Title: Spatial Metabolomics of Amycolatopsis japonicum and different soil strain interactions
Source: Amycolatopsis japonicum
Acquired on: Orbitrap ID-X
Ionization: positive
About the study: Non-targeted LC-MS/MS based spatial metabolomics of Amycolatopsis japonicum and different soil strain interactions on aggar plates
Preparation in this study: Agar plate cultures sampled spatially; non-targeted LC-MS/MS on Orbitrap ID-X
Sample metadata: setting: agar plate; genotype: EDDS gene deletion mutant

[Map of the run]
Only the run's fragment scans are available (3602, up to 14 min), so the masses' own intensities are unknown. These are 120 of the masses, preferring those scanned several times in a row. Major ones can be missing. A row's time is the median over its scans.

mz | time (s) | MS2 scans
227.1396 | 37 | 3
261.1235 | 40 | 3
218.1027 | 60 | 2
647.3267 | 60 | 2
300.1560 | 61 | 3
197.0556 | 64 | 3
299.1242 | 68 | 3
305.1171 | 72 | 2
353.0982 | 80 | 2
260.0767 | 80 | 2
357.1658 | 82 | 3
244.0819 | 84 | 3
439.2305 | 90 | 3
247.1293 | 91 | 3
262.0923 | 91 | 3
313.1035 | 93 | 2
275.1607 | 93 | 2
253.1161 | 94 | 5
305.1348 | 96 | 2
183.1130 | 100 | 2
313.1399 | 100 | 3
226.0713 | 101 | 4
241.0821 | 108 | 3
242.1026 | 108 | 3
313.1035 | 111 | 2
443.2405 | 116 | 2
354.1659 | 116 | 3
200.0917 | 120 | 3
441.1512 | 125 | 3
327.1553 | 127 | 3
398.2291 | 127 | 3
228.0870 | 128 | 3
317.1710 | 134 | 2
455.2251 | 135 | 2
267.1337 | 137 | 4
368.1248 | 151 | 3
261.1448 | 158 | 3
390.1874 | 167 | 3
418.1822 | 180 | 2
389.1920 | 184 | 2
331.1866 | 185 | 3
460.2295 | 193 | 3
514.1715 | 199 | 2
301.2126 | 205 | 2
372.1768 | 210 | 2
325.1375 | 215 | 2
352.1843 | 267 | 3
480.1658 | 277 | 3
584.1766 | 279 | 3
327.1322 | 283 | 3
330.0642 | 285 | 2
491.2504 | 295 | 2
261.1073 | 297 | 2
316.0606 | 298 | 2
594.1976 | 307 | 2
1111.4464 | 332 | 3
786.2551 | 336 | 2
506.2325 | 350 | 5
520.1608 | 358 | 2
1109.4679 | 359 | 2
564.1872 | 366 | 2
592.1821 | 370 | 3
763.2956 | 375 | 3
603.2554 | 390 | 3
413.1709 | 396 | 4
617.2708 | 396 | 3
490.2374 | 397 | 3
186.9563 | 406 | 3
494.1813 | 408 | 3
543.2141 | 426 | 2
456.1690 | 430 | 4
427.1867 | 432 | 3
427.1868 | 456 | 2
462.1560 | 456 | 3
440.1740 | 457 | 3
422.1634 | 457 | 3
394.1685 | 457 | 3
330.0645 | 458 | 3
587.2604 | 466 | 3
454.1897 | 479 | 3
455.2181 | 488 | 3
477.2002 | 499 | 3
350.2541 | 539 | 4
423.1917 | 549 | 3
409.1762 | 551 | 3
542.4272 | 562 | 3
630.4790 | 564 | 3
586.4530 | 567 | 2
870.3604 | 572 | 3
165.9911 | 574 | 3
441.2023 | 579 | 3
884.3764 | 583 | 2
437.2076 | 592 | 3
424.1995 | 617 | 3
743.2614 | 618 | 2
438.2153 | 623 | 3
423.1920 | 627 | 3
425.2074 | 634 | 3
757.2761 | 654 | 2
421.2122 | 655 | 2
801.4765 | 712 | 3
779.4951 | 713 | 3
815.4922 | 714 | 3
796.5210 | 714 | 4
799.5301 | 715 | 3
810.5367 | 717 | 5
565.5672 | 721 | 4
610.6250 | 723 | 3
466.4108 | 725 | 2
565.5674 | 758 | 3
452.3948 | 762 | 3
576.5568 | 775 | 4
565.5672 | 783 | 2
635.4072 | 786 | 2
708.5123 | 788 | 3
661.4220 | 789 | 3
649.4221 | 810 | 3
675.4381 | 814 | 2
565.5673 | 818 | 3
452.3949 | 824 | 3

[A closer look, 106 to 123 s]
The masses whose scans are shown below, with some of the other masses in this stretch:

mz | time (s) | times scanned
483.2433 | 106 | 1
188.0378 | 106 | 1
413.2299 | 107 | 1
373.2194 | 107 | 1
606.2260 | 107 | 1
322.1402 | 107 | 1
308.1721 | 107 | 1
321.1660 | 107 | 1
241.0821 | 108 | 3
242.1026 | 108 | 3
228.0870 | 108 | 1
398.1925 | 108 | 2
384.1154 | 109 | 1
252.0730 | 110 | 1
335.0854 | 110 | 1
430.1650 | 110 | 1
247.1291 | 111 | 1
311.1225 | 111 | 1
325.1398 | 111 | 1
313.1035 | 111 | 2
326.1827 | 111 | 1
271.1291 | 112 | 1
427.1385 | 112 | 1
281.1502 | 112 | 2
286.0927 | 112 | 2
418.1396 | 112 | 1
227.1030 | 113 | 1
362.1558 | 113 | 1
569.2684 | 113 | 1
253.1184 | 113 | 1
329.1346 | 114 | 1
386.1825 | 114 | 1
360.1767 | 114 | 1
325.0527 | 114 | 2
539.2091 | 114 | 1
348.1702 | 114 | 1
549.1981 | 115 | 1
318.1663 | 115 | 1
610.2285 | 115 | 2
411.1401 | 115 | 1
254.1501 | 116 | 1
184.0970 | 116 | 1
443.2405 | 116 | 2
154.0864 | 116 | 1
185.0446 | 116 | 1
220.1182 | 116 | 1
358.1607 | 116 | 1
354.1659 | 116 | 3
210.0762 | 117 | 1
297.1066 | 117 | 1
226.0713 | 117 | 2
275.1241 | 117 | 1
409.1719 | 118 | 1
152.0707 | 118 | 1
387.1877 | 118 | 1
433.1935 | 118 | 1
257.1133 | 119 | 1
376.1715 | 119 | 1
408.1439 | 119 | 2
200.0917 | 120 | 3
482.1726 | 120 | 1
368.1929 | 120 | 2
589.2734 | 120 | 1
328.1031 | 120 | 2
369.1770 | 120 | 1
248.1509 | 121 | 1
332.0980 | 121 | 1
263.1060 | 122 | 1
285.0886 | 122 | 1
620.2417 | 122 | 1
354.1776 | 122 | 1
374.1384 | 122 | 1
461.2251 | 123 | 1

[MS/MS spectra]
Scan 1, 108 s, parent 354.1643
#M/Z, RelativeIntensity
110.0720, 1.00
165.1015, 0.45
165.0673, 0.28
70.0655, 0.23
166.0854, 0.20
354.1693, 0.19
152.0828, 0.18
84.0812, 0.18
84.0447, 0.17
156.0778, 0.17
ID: Fragments with one fitting formula: 84.0812 C5H10N+, 84.0447 C4H6NO+, 70.0655 C4H8N+. Often a marker: 84.0812 (lysine or pipecolate immonium), 84.0447 (glutamate or glutamine fragment), 70.0655 (proline immonium); isomers are possible. No confident formula. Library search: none.

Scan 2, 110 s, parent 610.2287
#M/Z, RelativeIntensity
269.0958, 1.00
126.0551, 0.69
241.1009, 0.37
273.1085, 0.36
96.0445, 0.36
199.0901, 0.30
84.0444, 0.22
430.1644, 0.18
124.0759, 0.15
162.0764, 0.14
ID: Precursor loses C6H12O6 to 430.1644. Fragments with one fitting formula: 162.0764 C6H12NO4+, 126.0551 C6H8NO2+, 124.0759 C7H10NO+, 96.0445 C5H6NO+, 84.0444 C4H6NO+. Often a marker: 84.0444 (glutamate or glutamine fragment); isomers are possible. No confident formula. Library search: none.

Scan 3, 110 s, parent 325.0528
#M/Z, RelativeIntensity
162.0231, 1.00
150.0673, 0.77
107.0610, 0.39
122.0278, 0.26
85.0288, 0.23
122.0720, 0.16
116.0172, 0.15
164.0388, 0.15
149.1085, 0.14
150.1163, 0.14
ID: Ion formula C10H17N2O6S2+; adduct and structure open. This scan alone may not settle the call.
Peak formulas, by exact mass: 85.0288 C4H5O2+; 107.0610 C6H7N2+; 116.0172 C4H6NOS+; 122.0278 C3H8NO2S+; 122.0720 C8H10O+•; 150.0673 C9H10O2+•

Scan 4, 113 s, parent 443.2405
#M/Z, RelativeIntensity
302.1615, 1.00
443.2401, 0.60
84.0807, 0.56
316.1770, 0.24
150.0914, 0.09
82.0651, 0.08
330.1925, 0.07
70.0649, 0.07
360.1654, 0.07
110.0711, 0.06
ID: Likely formula C22H30N6O4 ([M+H]+, ion C22H31N6O4+).
Peak formulas, by exact mass: 70.0649 C4H8N+; 82.0651 C5H8N+; 84.0807 C5H10N+; 110.0711 C5H8N3+; 150.0914 C9H12NO+; 302.1615 C15H20N5O2+; 316.1770 C16H22N5O2+; 330.1925 C17H24N5O2+; 360.1654 C17H22N5O4+; 443.2401 C22H31N6O4+ precursor

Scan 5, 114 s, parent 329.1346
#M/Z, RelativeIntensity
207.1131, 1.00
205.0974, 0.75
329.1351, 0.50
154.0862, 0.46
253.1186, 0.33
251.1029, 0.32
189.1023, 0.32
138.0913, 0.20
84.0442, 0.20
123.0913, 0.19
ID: Likely formula C14H20N2O7 ([M+H]+, ion C14H21N2O7+).
Peak formulas, by exact mass: 84.0442 C4H6NO+; 123.0913 C7H11N2+; 138.0913 C8H12NO+; 154.0862 C8H12NO2+; 189.1023 C11H13N2O+; 205.0974 C11H13N2O2+; 207.1131 C11H15N2O2+; 251.1029 C12H15N2O4+; 253.1186 C12H17N2O4+; 329.1351 C14H21N2O7+ precursor

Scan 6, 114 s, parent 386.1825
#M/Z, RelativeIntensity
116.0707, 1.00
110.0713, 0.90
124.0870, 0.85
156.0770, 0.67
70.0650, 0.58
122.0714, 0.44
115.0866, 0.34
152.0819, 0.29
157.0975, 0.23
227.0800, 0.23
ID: Likely formula C19H23N5O4 ([M+H]+, ion C19H24N5O4+).
Peak formulas, by exact mass: 70.0650 C4H8N+; 110.0713 C5H8N3+; 115.0866 C5H11N2O+; 116.0707 C5H10NO2+; 122.0714 C6H8N3+; 124.0870 C6H10N3+; 152.0819 C7H10N3O+; 156.0770 C6H10N3O2+; 157.0975 C7H13N2O2+; 227.0800 C11H9N5O+•

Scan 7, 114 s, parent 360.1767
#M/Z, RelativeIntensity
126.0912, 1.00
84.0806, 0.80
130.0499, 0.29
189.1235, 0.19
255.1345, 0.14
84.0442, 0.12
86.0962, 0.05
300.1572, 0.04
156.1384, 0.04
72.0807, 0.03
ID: Likely formula C15H25N3O7 ([M+H]+, ion C15H26N3O7+). Class: Carboxylic acids and derivatives.
Peak formulas, by exact mass: 84.0442 C4H6NO+; 84.0806 C5H10N+; 86.0962 C5H12N+; 126.0912 C7H12NO+; 130.0499 C5H8NO3+; 156.1384 C9H18NO+; 189.1235 C8H17N2O3+; 255.1345 C12H19N2O4+
Candidates for C15H25N3O7 [M+H]+, with the chance of each: CC(=O)NCCCCC(NC(=O)CCC(NC(C)=O)C(=O)O)C(=O)O (in silico), p=0.16; CC(=O)NC(CCCCNC(=O)CCC(NC(C)=O)C(=O)O)C(=O)O (in silico), p=0.03; something else, p=0.81

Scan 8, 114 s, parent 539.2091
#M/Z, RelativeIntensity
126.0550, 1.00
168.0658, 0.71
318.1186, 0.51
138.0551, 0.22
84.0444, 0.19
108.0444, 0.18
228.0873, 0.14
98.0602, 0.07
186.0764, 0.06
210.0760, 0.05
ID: Likely formula C21H34N2O14 ([M+H]+, ion C21H35N2O14+).
Peak formulas, by exact mass: 84.0444 C4H6NO+; 98.0602 C5H8NO+; 108.0444 C6H6NO+; 126.0550 C6H8NO2+; 138.0551 C7H8NO2+; 168.0658 C8H10NO3+; 186.0764 C8H12NO4+; 210.0760 C10H12NO4+; 228.0873 C10H14NO5+; 318.1186 C13H20NO8+
Candidates for C21H34N2O14 [M+H]+, with the chance of each: (DAG)(NAM)-None, CC(=O)NC1C(OC2C(CO)OC(O)C(NC(C)=O)C2OC(C)C(=O)O)OC(COC(C)=O)C(O)C1O, p=0.12; CC(=O)NC1C(O)OC(CO)C(OC2OC(COC(C)=O)C(O)C(OC(C)C(=O)O)C2NC(C)=O)C1O (in silico), p=0.08; (NAG)(DAM)-None, CC(=O)NC1C(OC2C(COC(C)=O)OC(O)C(NC(C)=O)C2OC(C)C(=O)O)OC(CO)C(O)C1O, p=0.05; something else, p=0.75

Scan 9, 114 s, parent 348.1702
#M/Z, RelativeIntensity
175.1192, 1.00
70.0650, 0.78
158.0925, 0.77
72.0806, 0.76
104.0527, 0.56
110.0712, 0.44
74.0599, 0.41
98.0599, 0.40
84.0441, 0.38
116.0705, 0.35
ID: Ion formula probably C13H26N5O4S+.
Peak formulas, by exact mass: 70.0650 C4H8N+; 72.0806 C4H10N+; 74.0599 C3H8NO+; 84.0441 C4H6NO+; 98.0599 C5H8NO+; 104.0527 C4H10NS+; 110.0712 C5H8N3+; 116.0705 C5H10NO2+; 158.0925 C6H12N3O2+; 175.1192 C6H15N4O2+

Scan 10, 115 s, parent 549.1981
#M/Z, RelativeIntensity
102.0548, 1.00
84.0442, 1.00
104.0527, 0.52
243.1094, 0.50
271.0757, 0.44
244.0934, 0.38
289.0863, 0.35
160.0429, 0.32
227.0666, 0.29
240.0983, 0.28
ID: Fragments with one fitting formula: 102.0548 C4H8NO2+, 84.0442 C4H6NO+. Often a marker: 84.0442 (glutamate or glutamine fragment); isomers are possible. No confident formula. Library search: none.

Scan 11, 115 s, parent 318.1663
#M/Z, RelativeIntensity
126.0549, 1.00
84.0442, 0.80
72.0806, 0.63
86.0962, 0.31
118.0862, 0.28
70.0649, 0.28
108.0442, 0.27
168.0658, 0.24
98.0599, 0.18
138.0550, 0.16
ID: Ion formula probably C13H24N3O6+.
Peak formulas, by exact mass: 70.0649 C4H8N+; 72.0806 C4H10N+; 84.0442 C4H6NO+; 86.0962 C5H12N+; 98.0599 C5H8NO+; 108.0442 C6H6NO+; 118.0862 C5H12NO2+; 126.0549 C6H8NO2+; 138.0550 C7H8NO2+; 168.0658 C8H10NO3+
Candidates for C13H23N3O6 [M+H]+, with the chance of each: Val-Ala-Glu, CC(NC(=O)C(N)C(C)C)C(=O)NC(CCC(=O)O)C(=O)O, p=0.10; Ala-Glu-Val, CC(N)C(=O)NC(CCC(=O)O)C(=O)NC(C(=O)O)C(C)C, p=0.07; Glu-Ala-Val, CC(NC(=O)C(N)CCC(=O)O)C(=O)NC(C(=O)O)C(C)C, p=0.07; something else, p=0.76

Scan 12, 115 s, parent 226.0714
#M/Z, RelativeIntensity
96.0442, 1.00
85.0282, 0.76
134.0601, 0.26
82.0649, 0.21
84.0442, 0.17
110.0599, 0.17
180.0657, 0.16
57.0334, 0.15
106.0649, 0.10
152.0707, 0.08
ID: Ion formula C10H12NO5+; adduct and structure open.
Peak formulas, by exact mass: 57.0334 C3H5O+; 82.0649 C5H8N+; 84.0442 C4H6NO+; 85.0282 C4H5O2+; 96.0442 C5H6NO+; 106.0649 C7H8N+; 110.0599 C6H8NO+; 134.0601 C8H8NO+; 152.0707 C8H10NO2+; 180.0657 C9H10NO3+

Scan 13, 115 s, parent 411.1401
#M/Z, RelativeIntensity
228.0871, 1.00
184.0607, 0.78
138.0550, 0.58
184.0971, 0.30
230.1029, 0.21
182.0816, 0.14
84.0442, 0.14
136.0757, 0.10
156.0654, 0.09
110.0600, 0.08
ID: Tentative formulas, best first: C18H23N2O9+ 0.78. Top candidate: [M+H]+ of C18H22N2O9. Under C18H23N2O9+: peaks explained: 230.1029 C10H16NO5+, 228.0871 C10H14NO5+, 184.0971 C9H14NO3+, 184.0607 C8H10NO4+, 182.0816 C9H12NO3+, 156.0654 C7H10NO3+, 138.0550 C7H8NO2+, 136.0757 C8H10NO+, 110.0600 C6H8NO+, 84.0442 C4H6NO+. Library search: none.

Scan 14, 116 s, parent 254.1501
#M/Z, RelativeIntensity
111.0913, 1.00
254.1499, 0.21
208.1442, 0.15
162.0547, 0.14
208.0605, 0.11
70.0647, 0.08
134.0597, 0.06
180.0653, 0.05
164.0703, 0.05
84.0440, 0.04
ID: Likely formula C12H19N3O3 ([M+H]+, ion C12H20N3O3+). Class: Carboxylic acids and derivatives.
Peak formulas, by exact mass: 70.0647 C4H8N+; 84.0440 C4H6NO+; 111.0913 C6H11N2+; 134.0597 C8H8NO+; 162.0547 C9H8NO2+; 164.0703 C9H10NO2+; 180.0653 C9H10NO3+; 208.1442 C11H18N3O+; 254.1499 C12H20N3O3+ precursor

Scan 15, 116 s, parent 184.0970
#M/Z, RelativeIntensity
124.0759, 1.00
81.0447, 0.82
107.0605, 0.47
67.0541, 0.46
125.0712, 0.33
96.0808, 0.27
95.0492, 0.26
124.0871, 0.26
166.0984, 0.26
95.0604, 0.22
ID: Ion formula C9H14NO3+; adduct and structure open.
Peak formulas, by exact mass: 67.0541 C5H7+; 95.0492 C6H7O+; 96.0808 C6H10N+; 124.0759 C7H10NO+

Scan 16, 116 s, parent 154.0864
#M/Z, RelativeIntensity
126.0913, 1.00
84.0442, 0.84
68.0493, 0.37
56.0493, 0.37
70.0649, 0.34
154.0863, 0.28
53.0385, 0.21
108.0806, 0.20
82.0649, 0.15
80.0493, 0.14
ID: Ion formula C8H12NO2+; adduct and structure open.
Peak formulas, by exact mass: 53.0385 C4H5+; 56.0493 C3H6N+; 68.0493 C4H6N+; 70.0649 C4H8N+; 80.0493 C5H6N+; 82.0649 C5H8N+; 84.0442 C4H6NO+; 108.0806 C7H10N+; 126.0913 C7H12NO+; 154.0863 C8H12NO2+ precursor

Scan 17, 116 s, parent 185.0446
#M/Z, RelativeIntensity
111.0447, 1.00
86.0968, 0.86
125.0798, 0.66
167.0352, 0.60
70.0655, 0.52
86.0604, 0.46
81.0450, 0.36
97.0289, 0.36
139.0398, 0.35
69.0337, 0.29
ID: Precursor loses CH2O2 to 139.0398, C2H2O3 to 111.0447. Fragments with one fitting formula: 97.0289 C5H5O2+, 81.0450 C4H5N2+, 69.0337 C4H5O+. No confident formula. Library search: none.

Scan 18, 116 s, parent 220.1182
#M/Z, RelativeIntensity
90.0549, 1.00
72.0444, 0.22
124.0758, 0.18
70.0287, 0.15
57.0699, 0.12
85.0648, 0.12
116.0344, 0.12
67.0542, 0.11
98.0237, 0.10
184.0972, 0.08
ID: Neutral formula C9H17NO5 ([M+H]+); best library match pantothenic acid, SMILES CC(C)(CO)C(O)C(=O)NCCC(=O)O.
Peak formulas, by exact mass: 57.0699 C4H9+; 67.0542 C5H7+; 70.0287 C3H4NO+; 72.0444 C3H6NO+; 85.0648 C5H9O+; 90.0549 C3H8NO2+; 98.0237 C4H4NO2+; 116.0344 C4H6NO3+; 124.0758 C7H10NO+; 184.0972 C9H14NO3+

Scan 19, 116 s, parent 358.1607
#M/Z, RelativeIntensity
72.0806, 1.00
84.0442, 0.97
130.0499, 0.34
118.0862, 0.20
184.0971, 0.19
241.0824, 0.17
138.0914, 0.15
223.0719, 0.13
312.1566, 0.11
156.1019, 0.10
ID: Ion formula C15H24N3O7+; adduct and structure open.
Peak formulas, by exact mass: 72.0806 C4H10N+; 84.0442 C4H6NO+; 118.0862 C5H12NO2+; 130.0499 C5H8NO3+; 138.0914 C8H12NO+; 156.1019 C8H14NO2+; 184.0971 C9H14NO3+; 223.0719 C10H11N2O4+; 241.0824 C10H13N2O5+

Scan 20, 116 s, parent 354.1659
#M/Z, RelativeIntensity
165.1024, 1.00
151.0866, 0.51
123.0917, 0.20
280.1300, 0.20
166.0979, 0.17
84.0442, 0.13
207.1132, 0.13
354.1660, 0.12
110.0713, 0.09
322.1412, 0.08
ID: Ion formula probably C16H24N3O6+.
Peak formulas, by exact mass: 84.0442 C4H6NO+; 110.0713 C5H8N3+; 123.0917 C7H11N2+; 151.0866 C8H11N2O+; 165.1024 C9H13N2O+; 166.0979 C8H12N3O+; 207.1132 C11H15N2O2+; 354.1660 C16H24N3O6+ precursor

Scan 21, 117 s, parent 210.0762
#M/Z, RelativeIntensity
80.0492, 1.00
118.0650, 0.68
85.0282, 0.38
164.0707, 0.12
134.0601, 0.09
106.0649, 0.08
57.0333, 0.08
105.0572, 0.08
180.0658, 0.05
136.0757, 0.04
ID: Ion formula C10H12NO4+; adduct and structure open. Possibly formed in the source.
Peak formulas, by exact mass: 57.0333 C3H5O+; 80.0492 C5H6N+; 85.0282 C4H5O2+; 106.0649 C7H8N+; 118.0650 C8H8N+; 134.0601 C8H8NO+; 136.0757 C8H10NO+; 164.0707 C9H10NO2+; 180.0658 C9H10NO3+

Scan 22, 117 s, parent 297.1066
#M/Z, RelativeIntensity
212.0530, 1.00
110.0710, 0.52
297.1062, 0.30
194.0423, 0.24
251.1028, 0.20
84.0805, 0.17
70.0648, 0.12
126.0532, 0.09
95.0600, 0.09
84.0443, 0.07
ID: Likely formula C11H18N2O6 ([M+Na]+, ion C11H18N2NaO6+). This scan alone may not settle the call.
Peak formulas, by exact mass: 70.0648 C4H8N+; 84.0443 C4H6NO+; 84.0805 C5H10N+; 95.0600 C5H7N2+; 126.0532 C4H9NNaO2+; 194.0423 C7H9NNaO4+; 212.0530 C7H11NNaO5+; 297.1062 C11H18N2NaO6+ precursor

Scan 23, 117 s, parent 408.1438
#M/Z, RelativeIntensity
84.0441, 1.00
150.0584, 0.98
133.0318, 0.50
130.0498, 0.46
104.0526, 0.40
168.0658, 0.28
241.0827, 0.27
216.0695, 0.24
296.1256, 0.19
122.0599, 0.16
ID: Likely formula C15H25N3O8S ([M+H]+, ion C15H26N3O8S+). Class: Carboxylic acids and derivatives.
Peak formulas, by exact mass: 84.0441 C4H6NO+; 104.0526 C4H10NS+; 122.0599 C7H8NO+; 130.0498 C5H8NO3+; 133.0318 C5H9O2S+; 150.0584 C5H12NO2S+; 168.0658 C8H10NO3+; 216.0695 C9H14NO3S+; 241.0827 C10H13N2O5+
Candidates for C15H25N3O8S [M+H]+, with the chance of each: gamma-Glutamyl-gamma-glutamyl-methionine, CSCCC(NC(=O)CCC(NC(=O)CCC(N)C(=O)O)C(=O)O)C(=O)O, p=0.23; CSCCC(NC(=O)CCC(N)C(=O)NC(CCC(=O)O)C(=O)O)C(=O)O (in silico), p=0.03; something else, p=0.74

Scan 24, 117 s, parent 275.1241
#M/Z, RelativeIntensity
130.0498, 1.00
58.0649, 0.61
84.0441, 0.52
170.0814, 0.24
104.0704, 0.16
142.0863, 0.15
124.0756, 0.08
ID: Elutes with scan 22, and the two masses fit one molecule, C11H18N2O6, as [M+Na]+ there and [M+H]+ here. That would make the ion C11H19N2O6+.
Peak formulas, by exact mass: 58.0649 C3H8N+; 84.0441 C4H6NO+; 104.0704 C4H10NO2+; 124.0756 C7H10NO+; 130.0498 C5H8NO3+; 142.0863 C7H12NO2+; 170.0814 C8H12NO3+
Candidates for C11H18N2O6 [M+H]+, with the chance of each: CCC(NC(=O)CCC(NC(C)=O)C(=O)O)C(=O)O (in silico), p=0.22; something else, p=0.78

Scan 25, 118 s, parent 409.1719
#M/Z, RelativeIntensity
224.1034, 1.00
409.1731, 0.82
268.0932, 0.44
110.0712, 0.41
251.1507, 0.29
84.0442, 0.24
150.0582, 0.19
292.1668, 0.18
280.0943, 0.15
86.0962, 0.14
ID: Fragments with one fitting formula: 110.0712 C5H8N3+, 86.0962 C5H12N+, 84.0442 C4H6NO+. Often a marker: 110.0712 (histidine immonium), 84.0442 (glutamate or glutamine fragment); isomers are possible. Tentative formulas, best first: C18H25N4O7+ 0.24. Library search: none.

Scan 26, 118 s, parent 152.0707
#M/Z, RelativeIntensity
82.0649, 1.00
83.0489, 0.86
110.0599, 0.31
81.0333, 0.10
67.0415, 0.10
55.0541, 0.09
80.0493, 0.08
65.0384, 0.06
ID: Ion formula C8H10NO2+; adduct and structure open.
Peak formulas, by exact mass: 55.0541 C4H7+; 65.0384 C5H5+; 80.0493 C5H6N+; 81.0333 C5H5O+; 82.0649 C5H8N+; 83.0489 C5H7O+; 110.0599 C6H8NO+

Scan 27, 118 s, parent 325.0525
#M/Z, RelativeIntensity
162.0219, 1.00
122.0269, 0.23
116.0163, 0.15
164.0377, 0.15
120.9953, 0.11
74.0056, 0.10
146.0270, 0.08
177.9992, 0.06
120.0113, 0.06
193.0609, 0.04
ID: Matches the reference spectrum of N,N'-Diacetyl-L-cystine. Formula C10H16N2O6S2, ion [M+H]+, structure CC(=O)NC(CSSCC(NC(C)=O)C(=O)O)C(=O)O.
Peak formulas, by exact mass: 74.0056 C2H4NS+; 116.0163 C4H6NOS+; 120.0113 C3H6NO2S+; 120.9953 C3H5O3S+; 122.0269 C3H8NO2S+; 146.0270 C5H8NO2S+; 162.0219 C5H8NO3S+; 164.0377 C5H10NO3S+; 177.9992 C5H8NO2S2+

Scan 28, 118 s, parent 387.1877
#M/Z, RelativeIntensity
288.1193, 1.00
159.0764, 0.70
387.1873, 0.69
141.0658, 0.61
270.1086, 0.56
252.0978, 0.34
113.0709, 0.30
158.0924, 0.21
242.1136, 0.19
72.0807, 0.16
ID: Likely formula C16H26N4O7 ([M+H]+, ion C16H27N4O7+).
Peak formulas, by exact mass: 72.0807 C4H10N+; 113.0709 C5H9N2O+; 141.0658 C6H9N2O2+; 158.0924 C6H12N3O2+; 159.0764 C6H11N2O3+; 242.1136 C10H16N3O4+; 252.0978 C11H14N3O4+; 270.1086 C11H16N3O5+; 288.1193 C11H18N3O6+; 387.1873 C16H27N4O7+ precursor

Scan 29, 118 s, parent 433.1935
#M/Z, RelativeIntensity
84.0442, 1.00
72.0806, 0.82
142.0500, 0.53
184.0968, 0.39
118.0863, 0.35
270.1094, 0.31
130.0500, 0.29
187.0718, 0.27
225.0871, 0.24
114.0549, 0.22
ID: Fragments with one fitting formula: 142.0500 C6H8NO3+, 130.0500 C5H8NO3+, 118.0863 C5H12NO2+, 114.0549 C5H8NO2+, 84.0442 C4H6NO+, 72.0806 C4H10N+. Often a marker: 84.0442 (glutamate or glutamine fragment); isomers are possible. No confident formula. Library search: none.

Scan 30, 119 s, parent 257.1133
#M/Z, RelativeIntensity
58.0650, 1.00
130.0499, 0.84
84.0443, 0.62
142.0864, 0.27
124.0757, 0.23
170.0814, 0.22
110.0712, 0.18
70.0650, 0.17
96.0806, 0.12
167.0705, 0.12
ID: Ion formula C11H17N2O5+; adduct and structure open.
Peak formulas, by exact mass: 58.0650 C3H8N+; 70.0650 C4H8N+; 84.0443 C4H6NO+; 96.0806 C6H10N+; 124.0757 C7H10NO+; 130.0499 C5H8NO3+; 142.0864 C7H12NO2+; 167.0705 C9H11O3+; 170.0814 C8H12NO3+

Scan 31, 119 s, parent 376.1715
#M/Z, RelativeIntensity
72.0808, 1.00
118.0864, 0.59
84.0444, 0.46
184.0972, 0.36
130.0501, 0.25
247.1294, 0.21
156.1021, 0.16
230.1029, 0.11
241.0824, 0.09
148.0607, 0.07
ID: Likely formula C15H25N3O8 ([M+H]+, ion C15H26N3O8+).
Peak formulas, by exact mass: 72.0808 C4H10N+; 84.0444 C4H6NO+; 118.0864 C5H12NO2+; 130.0501 C5H8NO3+; 148.0607 C5H10NO4+; 156.1021 C8H14NO2+; 184.0972 C9H14NO3+; 230.1029 C10H16NO5+; 241.0824 C10H13N2O5+; 247.1294 C10H19N2O5+
Candidates for C15H25N3O8 [M+H]+, with the chance of each: CC(C)C(NC(=O)CCC(NC(=O)CCC(N)C(=O)O)C(=O)O)C(=O)O (in silico), p=0.19; something else, p=0.81

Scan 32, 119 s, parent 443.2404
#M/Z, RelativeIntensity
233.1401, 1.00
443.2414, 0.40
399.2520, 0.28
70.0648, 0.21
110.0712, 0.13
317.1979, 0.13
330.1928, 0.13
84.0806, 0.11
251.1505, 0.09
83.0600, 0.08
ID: Ion formula probably C22H31N6O4+.
Peak formulas, by exact mass: 70.0648 C4H8N+; 83.0600 C4H7N2+; 84.0806 C5H10N+; 110.0712 C5H8N3+; 233.1401 C12H17N4O+; 251.1505 C12H19N4O2+; 317.1979 C17H25N4O2+; 330.1928 C17H24N5O2+; 443.2414 C22H31N6O4+ precursor

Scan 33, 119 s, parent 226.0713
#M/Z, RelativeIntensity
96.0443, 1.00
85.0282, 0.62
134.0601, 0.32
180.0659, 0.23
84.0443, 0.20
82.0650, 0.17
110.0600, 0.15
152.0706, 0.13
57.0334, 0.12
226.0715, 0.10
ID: Ion formula C10H12NO5+; adduct and structure open.
Peak formulas, by exact mass: 57.0334 C3H5O+; 82.0650 C5H8N+; 84.0443 C4H6NO+; 85.0282 C4H5O2+; 96.0443 C5H6NO+; 110.0600 C6H8NO+; 134.0601 C8H8NO+; 152.0706 C8H10NO2+; 180.0659 C9H10NO3+; 226.0715 C10H12NO5+ precursor

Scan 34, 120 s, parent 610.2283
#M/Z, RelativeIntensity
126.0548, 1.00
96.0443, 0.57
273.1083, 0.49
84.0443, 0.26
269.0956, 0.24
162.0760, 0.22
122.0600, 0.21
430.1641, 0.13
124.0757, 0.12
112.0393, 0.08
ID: Precursor loses C6H12O6 to 430.1641. Fragments with one fitting formula: 162.0760 C6H12NO4+, 126.0548 C6H8NO2+, 124.0757 C7H10NO+, 122.0600 C7H8NO+, 112.0393 C5H6NO2+, 96.0443 C5H6NO+, 84.0443 C4H6NO+. Often a marker: 84.0443 (glutamate or glutamine fragment); isomers are possible. No confident formula. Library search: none.

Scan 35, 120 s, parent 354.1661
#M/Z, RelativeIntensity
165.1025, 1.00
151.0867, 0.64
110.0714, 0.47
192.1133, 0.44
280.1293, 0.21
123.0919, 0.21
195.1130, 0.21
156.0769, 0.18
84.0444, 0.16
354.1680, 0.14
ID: Ion formula probably C16H24N3O6+.
Peak formulas, by exact mass: 84.0444 C4H6NO+; 110.0714 C5H8N3+; 123.0919 C7H11N2+; 151.0867 C8H11N2O+; 156.0769 C6H10N3O2+; 165.1025 C9H13N2O+; 192.1133 C10H14N3O+; 195.1130 C10H15N2O2+; 280.1293 C13H18N3O4+; 354.1680 C16H24N3O6+ precursor

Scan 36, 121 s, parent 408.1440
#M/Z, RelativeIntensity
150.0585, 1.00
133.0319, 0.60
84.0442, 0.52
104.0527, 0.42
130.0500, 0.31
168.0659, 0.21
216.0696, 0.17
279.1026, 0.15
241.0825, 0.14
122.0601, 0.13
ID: Likely formula C15H25N3O8S ([M+H]+, ion C15H26N3O8S+).
Peak formulas, by exact mass: 84.0442 C4H6NO+; 104.0527 C4H10NS+; 122.0601 C7H8NO+; 130.0500 C5H8NO3+; 133.0319 C5H9O2S+; 150.0585 C5H12NO2S+; 168.0659 C8H10NO3+; 216.0696 C9H14NO3S+; 241.0825 C10H13N2O5+; 279.1026 C13H17N3O2S+•
Candidates for C15H25N3O8S [M+H]+, with the chance of each: gamma-Glutamyl-gamma-glutamyl-methionine, CSCCC(NC(=O)CCC(NC(=O)CCC(N)C(=O)O)C(=O)O)C(=O)O, p=0.23; CSCCC(NC(=O)CCC(N)C(=O)NC(CCC(=O)O)C(=O)O)C(=O)O (in silico), p=0.03; something else, p=0.74

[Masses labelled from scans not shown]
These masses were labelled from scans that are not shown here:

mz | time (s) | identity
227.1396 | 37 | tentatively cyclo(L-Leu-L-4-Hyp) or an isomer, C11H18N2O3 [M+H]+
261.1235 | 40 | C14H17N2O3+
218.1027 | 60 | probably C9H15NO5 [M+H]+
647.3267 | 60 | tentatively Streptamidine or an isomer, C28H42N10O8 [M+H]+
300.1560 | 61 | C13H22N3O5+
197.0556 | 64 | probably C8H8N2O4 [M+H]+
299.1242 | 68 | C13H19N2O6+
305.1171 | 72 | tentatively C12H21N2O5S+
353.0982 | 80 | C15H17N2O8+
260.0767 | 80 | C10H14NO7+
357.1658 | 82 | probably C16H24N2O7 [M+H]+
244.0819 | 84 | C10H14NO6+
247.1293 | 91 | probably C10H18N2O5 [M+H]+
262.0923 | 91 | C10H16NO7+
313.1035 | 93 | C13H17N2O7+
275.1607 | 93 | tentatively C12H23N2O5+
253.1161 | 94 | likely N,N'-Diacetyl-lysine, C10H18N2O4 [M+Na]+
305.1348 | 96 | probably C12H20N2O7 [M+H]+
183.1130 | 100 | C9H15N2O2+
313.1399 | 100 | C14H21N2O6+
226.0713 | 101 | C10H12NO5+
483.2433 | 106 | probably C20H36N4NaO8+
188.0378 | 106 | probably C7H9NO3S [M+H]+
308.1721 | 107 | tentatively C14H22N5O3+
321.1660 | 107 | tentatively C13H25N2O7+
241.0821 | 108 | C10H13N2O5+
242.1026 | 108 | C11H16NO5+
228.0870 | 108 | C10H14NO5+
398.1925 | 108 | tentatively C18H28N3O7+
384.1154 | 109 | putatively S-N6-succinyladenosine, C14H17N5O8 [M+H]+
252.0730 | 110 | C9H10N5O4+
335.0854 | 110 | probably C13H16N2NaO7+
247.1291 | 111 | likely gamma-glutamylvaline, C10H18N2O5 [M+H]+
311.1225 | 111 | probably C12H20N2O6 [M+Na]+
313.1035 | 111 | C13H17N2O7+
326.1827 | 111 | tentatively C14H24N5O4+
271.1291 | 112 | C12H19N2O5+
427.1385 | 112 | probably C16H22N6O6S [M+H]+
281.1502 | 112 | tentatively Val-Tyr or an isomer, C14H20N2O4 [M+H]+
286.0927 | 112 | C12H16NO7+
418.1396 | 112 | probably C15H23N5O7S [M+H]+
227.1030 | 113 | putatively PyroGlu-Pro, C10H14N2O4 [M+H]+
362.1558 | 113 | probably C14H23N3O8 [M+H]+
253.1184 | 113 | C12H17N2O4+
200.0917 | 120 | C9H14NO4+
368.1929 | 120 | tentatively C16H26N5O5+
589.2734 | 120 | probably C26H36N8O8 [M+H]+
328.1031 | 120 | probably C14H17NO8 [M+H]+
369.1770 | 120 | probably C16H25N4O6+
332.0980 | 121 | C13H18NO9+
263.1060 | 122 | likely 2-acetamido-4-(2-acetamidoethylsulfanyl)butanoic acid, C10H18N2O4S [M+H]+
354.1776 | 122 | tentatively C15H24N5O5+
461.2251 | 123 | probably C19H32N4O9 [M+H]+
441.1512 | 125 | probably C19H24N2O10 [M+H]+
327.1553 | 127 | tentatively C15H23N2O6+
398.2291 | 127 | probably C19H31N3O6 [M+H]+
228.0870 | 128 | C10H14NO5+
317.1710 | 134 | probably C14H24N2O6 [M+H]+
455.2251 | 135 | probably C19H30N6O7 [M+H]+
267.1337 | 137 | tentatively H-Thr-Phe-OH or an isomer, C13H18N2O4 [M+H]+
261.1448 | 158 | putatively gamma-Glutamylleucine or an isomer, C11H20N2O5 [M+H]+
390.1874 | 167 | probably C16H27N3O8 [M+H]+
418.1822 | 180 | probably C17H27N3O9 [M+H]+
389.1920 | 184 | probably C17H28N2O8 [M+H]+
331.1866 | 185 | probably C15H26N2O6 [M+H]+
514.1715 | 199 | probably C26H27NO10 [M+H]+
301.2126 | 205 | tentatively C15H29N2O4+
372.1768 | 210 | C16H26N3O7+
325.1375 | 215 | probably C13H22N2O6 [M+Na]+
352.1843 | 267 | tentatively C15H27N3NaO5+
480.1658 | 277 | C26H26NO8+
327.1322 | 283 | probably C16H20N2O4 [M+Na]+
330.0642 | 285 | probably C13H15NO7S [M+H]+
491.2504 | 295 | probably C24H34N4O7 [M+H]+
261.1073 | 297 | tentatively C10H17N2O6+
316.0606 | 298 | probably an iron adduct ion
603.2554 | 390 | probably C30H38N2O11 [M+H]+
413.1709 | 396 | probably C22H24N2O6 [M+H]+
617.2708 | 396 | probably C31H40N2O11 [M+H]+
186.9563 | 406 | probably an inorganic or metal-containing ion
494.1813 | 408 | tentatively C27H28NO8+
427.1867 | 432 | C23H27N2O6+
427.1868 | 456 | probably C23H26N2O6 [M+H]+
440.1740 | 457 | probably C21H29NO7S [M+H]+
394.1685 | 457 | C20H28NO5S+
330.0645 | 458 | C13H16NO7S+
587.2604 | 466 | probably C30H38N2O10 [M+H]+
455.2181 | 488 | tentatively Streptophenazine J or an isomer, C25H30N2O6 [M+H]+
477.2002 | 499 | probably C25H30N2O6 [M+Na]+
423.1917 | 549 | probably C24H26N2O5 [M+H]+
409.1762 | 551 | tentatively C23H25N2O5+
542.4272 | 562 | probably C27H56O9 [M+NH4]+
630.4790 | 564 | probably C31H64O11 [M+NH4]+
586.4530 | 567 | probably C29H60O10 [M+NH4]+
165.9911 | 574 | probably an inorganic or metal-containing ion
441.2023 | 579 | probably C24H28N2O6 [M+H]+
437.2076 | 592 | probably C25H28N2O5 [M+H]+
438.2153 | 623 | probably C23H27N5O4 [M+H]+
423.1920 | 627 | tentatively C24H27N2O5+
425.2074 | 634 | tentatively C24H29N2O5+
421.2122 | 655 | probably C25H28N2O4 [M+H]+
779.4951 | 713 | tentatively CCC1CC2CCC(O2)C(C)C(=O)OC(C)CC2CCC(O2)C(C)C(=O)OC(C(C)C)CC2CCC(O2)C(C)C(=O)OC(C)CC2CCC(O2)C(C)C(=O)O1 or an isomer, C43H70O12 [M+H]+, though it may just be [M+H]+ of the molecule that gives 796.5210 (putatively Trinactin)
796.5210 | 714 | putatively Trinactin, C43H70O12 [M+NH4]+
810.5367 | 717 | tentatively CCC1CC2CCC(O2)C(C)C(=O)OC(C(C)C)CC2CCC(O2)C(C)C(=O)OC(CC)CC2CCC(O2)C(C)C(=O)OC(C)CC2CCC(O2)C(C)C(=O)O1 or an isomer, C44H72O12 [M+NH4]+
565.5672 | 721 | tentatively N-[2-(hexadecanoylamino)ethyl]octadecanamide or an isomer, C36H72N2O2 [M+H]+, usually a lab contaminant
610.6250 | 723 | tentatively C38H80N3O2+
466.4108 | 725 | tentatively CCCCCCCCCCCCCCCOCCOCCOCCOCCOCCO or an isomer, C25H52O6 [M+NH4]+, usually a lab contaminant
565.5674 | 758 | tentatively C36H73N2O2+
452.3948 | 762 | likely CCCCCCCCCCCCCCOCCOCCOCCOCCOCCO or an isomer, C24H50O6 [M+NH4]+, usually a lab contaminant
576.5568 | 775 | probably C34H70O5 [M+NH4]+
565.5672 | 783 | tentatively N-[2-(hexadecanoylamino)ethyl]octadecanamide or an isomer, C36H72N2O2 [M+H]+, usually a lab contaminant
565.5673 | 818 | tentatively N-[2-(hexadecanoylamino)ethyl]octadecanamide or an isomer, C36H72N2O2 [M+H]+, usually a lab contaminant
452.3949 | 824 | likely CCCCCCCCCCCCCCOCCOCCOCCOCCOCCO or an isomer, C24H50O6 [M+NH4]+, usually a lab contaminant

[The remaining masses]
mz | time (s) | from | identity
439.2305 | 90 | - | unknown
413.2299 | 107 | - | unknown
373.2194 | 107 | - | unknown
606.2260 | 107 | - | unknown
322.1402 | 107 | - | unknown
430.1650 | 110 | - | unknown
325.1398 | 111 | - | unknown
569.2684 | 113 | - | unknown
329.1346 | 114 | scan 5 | probably C14H20N2O7 [M+H]+
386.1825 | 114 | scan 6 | probably C19H23N5O4 [M+H]+
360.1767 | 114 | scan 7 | probably C15H25N3O7 [M+H]+
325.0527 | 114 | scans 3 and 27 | putatively N,N'-Diacetyl-L-cystine, C10H16N2O6S2 [M+H]+
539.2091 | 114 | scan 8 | probably C21H34N2O14 [M+H]+
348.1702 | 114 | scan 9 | tentatively C13H26N5O4S+
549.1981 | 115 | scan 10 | unknown
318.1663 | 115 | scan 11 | tentatively C13H24N3O6+
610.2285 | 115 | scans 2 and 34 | unknown
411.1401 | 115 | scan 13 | unknown
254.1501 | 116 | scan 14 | probably C12H19N3O3 [M+H]+
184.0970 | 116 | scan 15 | C9H14NO3+
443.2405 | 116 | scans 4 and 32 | probably C22H30N6O4 [M+H]+
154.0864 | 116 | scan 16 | C8H12NO2+
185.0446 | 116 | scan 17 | unknown
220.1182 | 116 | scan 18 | putatively pantothenic acid, C9H17NO5 [M+H]+
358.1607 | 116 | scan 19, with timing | probably [M+H-H2O]+ of the molecule that gives 376.1715 (C15H25N3O8)
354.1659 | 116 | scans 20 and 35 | tentatively C16H24N3O6+
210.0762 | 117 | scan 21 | C10H12NO4+
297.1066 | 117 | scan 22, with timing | probably [M+Na]+ of the molecule that gives 275.1241 (C11H18N2O6)
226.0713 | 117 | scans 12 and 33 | C10H12NO5+
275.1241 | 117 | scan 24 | probably C11H18N2O6 [M+H]+
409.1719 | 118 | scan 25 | unknown
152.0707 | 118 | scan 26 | C8H10NO2+
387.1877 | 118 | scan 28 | probably C16H26N4O7 [M+H]+
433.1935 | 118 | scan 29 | unknown
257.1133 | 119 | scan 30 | C11H17N2O5+
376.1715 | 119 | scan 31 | probably C15H25N3O8 [M+H]+
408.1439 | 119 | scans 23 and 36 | probably C15H25N3O8S [M+H]+
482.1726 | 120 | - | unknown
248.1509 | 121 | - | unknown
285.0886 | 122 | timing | probably [M+Na]+ of the molecule that gives 263.1060 (C10H18N2O4S)
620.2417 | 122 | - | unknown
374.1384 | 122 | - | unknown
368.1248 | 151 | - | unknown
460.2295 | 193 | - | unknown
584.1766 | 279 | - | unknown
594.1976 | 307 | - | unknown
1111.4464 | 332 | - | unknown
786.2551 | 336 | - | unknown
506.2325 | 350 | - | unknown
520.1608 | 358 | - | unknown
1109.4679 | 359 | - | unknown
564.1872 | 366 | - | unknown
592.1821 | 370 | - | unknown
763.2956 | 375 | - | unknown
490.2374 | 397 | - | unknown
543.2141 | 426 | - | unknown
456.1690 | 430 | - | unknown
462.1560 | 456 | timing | probably [M+Na]+ of the molecule that gives 440.1740 (C21H29NO7S)
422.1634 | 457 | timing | probably [M+H-H2O]+ of the molecule that gives 440.1740 (C21H29NO7S)
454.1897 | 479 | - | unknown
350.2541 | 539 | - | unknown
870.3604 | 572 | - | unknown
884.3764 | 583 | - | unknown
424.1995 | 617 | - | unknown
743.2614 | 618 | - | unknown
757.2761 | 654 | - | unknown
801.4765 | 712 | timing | probably [M+Na]+ of the molecule that gives 796.5210 (putatively Trinactin)
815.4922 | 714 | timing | probably [M+Na]+ of the molecule that gives 810.5367 (C44H72O12)
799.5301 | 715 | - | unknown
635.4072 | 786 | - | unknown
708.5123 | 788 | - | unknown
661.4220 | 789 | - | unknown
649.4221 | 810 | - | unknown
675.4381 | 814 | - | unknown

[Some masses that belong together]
- At 117 s, 2 masses probably come from one molecule, C11H18N2O6: 275.1241 [M+H]+ and 297.1066 [M+Na]+.
- At 119 s, 2 masses probably come from one molecule, C15H25N3O8: 376.1715 [M+H]+ and 358.1607 [M+H-H2O]+.
- At 122 s, 2 masses probably come from one molecule, likely 2-acetamido-4-(2-acetamidoethylsulfanyl)butanoic acid (C10H18N2O4S): 263.1060 [M+H]+ and 285.0886 [M+Na]+.
- At 457 s, 3 masses probably come from one molecule, C21H29NO7S: 440.1740 [M+H]+, 462.1560 [M+Na]+ and 422.1634 [M+H-H2O]+.
- At 714 s, 2 masses probably come from one molecule, putatively Trinactin (C43H70O12): 796.5210 [M+NH4]+ and 801.4765 [M+Na]+.
- At 717 s, 2 masses probably come from one molecule, tentatively CCC1CC2CCC(O2)C(C)C(=O)OC(C(C)C)CC2CCC(O2)C(C)C(=O)OC(CC)CC2CCC(O2)C(C)C(=O)OC(C)CC2CCC(O2)C(C)C(=O)O1 or an isomer (C44H72O12): 810.5367 [M+NH4]+ and 815.4922 [M+Na]+.